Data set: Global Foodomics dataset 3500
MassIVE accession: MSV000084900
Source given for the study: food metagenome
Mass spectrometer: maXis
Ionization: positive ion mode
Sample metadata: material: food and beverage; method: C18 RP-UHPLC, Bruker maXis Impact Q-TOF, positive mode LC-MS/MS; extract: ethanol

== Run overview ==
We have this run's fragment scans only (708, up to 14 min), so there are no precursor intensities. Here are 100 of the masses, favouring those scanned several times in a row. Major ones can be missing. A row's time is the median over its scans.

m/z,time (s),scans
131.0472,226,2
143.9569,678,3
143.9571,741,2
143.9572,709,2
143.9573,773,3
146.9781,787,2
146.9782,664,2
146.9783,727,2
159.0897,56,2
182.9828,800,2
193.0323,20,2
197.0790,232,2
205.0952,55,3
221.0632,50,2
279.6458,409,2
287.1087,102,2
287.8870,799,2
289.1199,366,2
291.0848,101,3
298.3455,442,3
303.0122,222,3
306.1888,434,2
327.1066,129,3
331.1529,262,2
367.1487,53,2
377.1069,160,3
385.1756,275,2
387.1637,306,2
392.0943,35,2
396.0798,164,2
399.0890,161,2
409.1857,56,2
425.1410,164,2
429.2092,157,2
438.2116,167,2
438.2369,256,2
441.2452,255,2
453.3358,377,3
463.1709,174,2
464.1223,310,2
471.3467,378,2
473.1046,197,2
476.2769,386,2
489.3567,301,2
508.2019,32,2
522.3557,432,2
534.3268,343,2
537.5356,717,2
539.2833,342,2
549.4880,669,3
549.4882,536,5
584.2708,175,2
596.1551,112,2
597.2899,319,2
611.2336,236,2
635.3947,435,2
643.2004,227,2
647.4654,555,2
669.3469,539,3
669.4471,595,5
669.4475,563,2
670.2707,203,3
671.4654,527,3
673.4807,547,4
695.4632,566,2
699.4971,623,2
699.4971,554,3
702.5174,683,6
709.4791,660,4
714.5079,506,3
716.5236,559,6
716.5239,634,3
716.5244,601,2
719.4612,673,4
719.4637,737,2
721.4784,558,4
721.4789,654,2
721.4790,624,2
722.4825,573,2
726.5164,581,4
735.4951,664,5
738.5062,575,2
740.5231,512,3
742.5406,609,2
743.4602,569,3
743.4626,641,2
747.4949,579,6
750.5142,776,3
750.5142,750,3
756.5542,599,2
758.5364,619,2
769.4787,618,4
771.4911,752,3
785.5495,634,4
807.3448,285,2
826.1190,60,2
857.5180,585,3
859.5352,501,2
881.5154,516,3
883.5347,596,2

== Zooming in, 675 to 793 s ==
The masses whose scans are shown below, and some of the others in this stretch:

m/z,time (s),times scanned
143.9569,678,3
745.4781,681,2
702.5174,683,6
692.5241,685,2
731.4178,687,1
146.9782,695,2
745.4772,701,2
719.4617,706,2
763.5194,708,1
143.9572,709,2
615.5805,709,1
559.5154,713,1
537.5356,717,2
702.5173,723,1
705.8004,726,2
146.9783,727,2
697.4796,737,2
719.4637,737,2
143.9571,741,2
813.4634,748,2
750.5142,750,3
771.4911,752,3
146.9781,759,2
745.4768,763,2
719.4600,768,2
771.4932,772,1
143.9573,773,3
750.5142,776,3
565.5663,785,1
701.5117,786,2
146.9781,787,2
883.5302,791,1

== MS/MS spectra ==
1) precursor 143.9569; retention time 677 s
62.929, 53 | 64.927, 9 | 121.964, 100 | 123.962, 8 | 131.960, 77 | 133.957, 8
Likely inorganic or metal-containing ion.

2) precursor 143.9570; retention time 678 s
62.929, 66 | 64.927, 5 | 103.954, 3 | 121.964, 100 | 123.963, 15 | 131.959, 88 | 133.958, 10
Likely inorganic or metal-containing ion.

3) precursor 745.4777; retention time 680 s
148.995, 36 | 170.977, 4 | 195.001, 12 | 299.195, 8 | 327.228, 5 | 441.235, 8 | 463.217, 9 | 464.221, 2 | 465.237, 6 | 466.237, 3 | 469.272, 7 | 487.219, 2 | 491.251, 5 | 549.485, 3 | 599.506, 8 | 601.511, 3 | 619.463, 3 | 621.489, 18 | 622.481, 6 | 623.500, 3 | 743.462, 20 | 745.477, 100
Likely formula C41H71O8P ([M+Na]+, ion C41H71NaO8P+). Class: Glycerophospholipids. A better scan would help confirm this.
Assigned peaks:
- 148.995 C2H7NaO4P+
- 195.001 C3H9NaO6P+
- 623.500 C39H68NaO4+
- 745.477 precursor

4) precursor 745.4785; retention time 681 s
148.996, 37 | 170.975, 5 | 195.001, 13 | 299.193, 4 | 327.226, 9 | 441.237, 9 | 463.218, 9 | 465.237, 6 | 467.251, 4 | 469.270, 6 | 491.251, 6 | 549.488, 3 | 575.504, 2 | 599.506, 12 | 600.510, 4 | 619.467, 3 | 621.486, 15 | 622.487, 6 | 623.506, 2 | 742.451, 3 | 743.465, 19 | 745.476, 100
Likely formula C41H71O8P ([M+Na]+, ion C41H71NaO8P+). Class: Glycerophospholipids. A better scan would help confirm this.
Assigned peaks:
- 148.996 C2H7NaO4P+
- 549.488 C35H65O4+
- 575.504 C39H68NaO+
- 745.476 precursor

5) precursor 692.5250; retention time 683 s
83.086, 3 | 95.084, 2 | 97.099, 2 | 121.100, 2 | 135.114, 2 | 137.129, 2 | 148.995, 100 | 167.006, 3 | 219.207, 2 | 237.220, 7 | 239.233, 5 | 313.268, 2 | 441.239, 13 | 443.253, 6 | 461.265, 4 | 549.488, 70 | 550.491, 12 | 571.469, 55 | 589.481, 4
Ion formula probably C37H75NO8P+. Another ion of the same compound would help confirm this.
Assigned peaks:
- 237.220 C16H29O+
- 239.233 C16H31O+
- 549.488 C35H65O4+
- 589.481 C37H65O5+

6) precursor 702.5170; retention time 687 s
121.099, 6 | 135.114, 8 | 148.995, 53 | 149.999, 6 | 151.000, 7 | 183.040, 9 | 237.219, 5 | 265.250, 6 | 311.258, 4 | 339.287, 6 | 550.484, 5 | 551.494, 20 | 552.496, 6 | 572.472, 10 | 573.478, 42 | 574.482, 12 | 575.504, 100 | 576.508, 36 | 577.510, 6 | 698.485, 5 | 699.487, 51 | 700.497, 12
Ion formula probably C39H74O8P+. The selected precursor is its M+1 isotope peak.

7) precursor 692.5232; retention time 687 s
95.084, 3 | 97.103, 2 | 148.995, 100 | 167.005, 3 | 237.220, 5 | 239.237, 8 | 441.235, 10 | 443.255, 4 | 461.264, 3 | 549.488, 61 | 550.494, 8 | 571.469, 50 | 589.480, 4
Ion formula probably C37H75NO8P+. Another ion of the same compound would help confirm this.
Assigned peaks:
- 237.220 C16H29O+
- 239.237 C16H31O+
- 549.488 C32H70O4P+

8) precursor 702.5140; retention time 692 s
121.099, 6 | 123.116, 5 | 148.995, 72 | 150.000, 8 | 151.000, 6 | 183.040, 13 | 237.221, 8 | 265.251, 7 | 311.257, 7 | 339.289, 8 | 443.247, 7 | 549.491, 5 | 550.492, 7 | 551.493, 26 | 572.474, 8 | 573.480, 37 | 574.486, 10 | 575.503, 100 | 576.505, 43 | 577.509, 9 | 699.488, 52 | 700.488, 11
Ion formula probably C39H74O8P+. The selected precursor is its M+1 isotope peak.

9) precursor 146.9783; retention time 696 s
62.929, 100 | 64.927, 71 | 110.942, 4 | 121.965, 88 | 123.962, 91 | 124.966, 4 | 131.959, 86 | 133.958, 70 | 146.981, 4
Likely inorganic or metal-containing ion.

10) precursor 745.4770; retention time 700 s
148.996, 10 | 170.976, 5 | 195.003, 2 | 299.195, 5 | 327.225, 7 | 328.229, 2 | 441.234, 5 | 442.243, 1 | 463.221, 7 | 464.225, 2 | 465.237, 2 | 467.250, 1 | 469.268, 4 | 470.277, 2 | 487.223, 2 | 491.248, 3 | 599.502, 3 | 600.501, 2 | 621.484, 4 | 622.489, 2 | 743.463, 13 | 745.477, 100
Ion formula probably C41H71NaO8P+. A better scan would help confirm this.
Structure candidates for C41H71O8P [M+Na]+, most likely first:
- CCC=CCC=CCC=CCCCCCCCC(=O)OC(COC(=O)CCCCCCCC=CCC=CCCCCC)COP(=O)(O)OCC: 26%
- other: 74%
Assigned peaks:
- 148.996 C2H7NaO4P+
- 599.502 C39H67O4+
- 745.477 precursor

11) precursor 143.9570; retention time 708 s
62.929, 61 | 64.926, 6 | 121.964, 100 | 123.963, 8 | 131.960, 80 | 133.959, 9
Likely inorganic or metal-containing ion.

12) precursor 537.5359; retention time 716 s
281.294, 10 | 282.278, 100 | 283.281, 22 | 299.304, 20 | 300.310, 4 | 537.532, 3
Tentatively N-[2-(hexadecanoylamino)ethyl]hexadecanamide, CCCCCCCCCCCCCCCC(=O)NCCNC(=O)CCCCCCCCCCCCCCC or a related isomer (C34H68N2O2, [M+H]+). Class: Fatty Acyls.
Assigned peaks:
- 281.294 C18H37N2+
- 282.278 C18H36NO+
- 299.304 C18H39N2O+
- 537.532 precursor

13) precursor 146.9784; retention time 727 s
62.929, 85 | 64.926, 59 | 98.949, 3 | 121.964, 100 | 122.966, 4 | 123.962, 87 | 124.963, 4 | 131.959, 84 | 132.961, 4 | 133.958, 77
Likely inorganic or metal-containing ion.

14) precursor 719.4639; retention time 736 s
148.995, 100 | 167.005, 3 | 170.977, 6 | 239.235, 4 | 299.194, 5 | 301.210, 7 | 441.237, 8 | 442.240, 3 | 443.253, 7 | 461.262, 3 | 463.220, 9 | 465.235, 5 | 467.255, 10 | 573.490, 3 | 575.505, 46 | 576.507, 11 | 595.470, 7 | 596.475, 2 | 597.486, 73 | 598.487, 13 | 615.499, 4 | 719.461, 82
Ion formula probably C39H69NaO8P+. A better scan would help confirm this.

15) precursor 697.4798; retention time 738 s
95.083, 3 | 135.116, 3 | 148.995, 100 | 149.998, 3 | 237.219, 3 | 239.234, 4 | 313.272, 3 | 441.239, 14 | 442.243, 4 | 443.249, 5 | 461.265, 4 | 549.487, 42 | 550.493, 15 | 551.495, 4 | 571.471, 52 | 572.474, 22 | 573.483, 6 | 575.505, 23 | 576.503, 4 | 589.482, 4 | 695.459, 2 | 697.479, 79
CCCCCCC=CCCCCCCCC(=O)OC(COC(=O)CCCCCCCCCCCCCCC)COP(=O)(O)OCC or a close isomer (C37H71O8P, [M+Na]+). Class: Glycerophospholipids.
Structure candidates for C37H71O8P [M+Na]+, most likely first:
- CCCCCCC=CCCCCCCCC(=O)OC(COC(=O)CCCCCCCCCCCCCCC)COP(=O)(O)OCC: 41%
- CCCCCCCCC=CCCCCCCCC(=O)OC(COC(=O)CCCCCCCCCCCCC)COP(=O)(O)OCC: 6%
- CCCCC=CCCCCCCCC(=O)OC(COC(=O)CCCCCCCCCCCCCCCCC)COP(=O)(O)OCC: 5%
- CCCCCC=CCCCCCCCC(=O)OC(COC(=O)CCCCCCCCCCCCCCCC)COP(=O)(O)OCC: 3%
- other: 45%
Assigned peaks:
- 148.995 C2H7NaO4P+
- 461.265 C23H42O7P+
- 549.487 C35H65O4+
- 573.483 C35H66NaO4+

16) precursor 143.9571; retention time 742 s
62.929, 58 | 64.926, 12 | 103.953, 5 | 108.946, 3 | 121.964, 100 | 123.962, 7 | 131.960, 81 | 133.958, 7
Likely inorganic or metal-containing ion.

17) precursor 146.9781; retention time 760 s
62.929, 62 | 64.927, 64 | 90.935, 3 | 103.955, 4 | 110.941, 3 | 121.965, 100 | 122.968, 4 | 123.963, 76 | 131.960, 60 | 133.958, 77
Likely inorganic or metal-containing ion.

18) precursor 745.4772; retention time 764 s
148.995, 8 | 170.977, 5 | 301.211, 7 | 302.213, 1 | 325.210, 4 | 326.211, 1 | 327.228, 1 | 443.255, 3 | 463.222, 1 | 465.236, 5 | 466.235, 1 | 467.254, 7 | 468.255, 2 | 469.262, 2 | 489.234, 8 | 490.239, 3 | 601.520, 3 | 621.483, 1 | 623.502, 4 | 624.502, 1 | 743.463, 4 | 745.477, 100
Likely formula C41H71O8P ([M+Na]+, ion C41H71NaO8P+). Class: Glycerophospholipids. A better scan would help confirm this.
Assigned peaks:
- 148.995 C2H7NaO4P+
- 621.483 C39H66NaO4+
- 745.477 precursor

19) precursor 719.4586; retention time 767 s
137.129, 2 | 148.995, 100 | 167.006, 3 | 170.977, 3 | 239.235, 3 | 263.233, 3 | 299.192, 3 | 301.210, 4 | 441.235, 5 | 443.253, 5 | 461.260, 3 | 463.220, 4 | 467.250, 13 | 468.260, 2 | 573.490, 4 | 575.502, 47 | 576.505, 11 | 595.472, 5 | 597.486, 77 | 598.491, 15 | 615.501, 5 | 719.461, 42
Likely formula C39H69O8P ([M+Na]+, ion C39H69NaO8P+). Class: Glycerophospholipids. A better scan would help confirm this.
Assigned peaks:
- 148.995 C2H7NaO4P+
- 575.502 C37H67O4+
- 719.461 precursor

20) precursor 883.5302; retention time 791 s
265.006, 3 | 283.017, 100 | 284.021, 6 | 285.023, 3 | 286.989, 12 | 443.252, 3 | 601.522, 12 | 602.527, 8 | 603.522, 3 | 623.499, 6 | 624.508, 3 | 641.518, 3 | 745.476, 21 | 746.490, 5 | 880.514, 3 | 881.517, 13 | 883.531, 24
Likely formula C45H81O13P ([M+Na]+, ion C45H81NaO13P+). Class: Glycerophospholipids.

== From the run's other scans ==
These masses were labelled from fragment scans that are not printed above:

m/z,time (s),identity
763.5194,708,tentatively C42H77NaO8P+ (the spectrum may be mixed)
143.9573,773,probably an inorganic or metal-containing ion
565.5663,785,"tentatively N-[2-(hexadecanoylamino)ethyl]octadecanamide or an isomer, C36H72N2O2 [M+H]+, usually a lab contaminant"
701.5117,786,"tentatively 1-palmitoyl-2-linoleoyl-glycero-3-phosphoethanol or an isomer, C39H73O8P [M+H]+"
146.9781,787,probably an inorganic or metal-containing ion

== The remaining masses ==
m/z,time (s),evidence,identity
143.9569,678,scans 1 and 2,probably an inorganic or metal-containing ion
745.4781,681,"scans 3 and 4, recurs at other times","probably C41H71O8P [M+Na]+ (perhaps background, or a peak's tail)"
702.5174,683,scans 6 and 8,perhaps an isotope peak of C39H74O8P+
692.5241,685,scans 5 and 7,tentatively C37H75NO8P+
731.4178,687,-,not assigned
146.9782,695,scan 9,probably an inorganic or metal-containing ion
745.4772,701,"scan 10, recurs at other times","tentatively C41H71NaO8P+ (perhaps background, or a peak's tail)"
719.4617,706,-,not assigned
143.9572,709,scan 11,probably an inorganic or metal-containing ion
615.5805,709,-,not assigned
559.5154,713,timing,"probably [M+Na]+ of the molecule that gives 537.5356 (tentatively N-[2-(hexadecanoylamino)ethyl]hexadecanamide or an isomer), usually a lab contaminant"
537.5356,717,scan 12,"tentatively N-[2-(hexadecanoylamino)ethyl]hexadecanamide or an isomer, C34H68N2O2 [M+H]+, usually a lab contaminant"
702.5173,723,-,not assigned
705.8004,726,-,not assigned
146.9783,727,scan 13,probably an inorganic or metal-containing ion
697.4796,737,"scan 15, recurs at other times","CCCCCCC=CCCCCCCCC(=O)OC(COC(=O)CCCCCCCCCCCCCCC)COP(=O)(O)OCC or an isomer, C37H71O8P [M+Na]+ (perhaps background, or a peak's tail)"
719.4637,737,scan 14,tentatively C39H69NaO8P+
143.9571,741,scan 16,probably an inorganic or metal-containing ion
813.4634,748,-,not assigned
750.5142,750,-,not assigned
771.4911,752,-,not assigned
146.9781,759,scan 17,probably an inorganic or metal-containing ion
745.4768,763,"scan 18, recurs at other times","probably C41H71O8P [M+Na]+ (perhaps background, or a peak's tail)"
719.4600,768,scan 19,probably C39H69O8P [M+Na]+
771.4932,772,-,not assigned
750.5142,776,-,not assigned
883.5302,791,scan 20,probably C45H81O13P [M+Na]+

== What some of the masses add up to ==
- At 717 s, 2 masses probably come from one molecule, tentatively N-[2-(hexadecanoylamino)ethyl]hexadecanamide or an isomer (C34H68N2O2), usually a lab contaminant: 537.5356 [M+H]+ and 559.5154 [M+Na]+.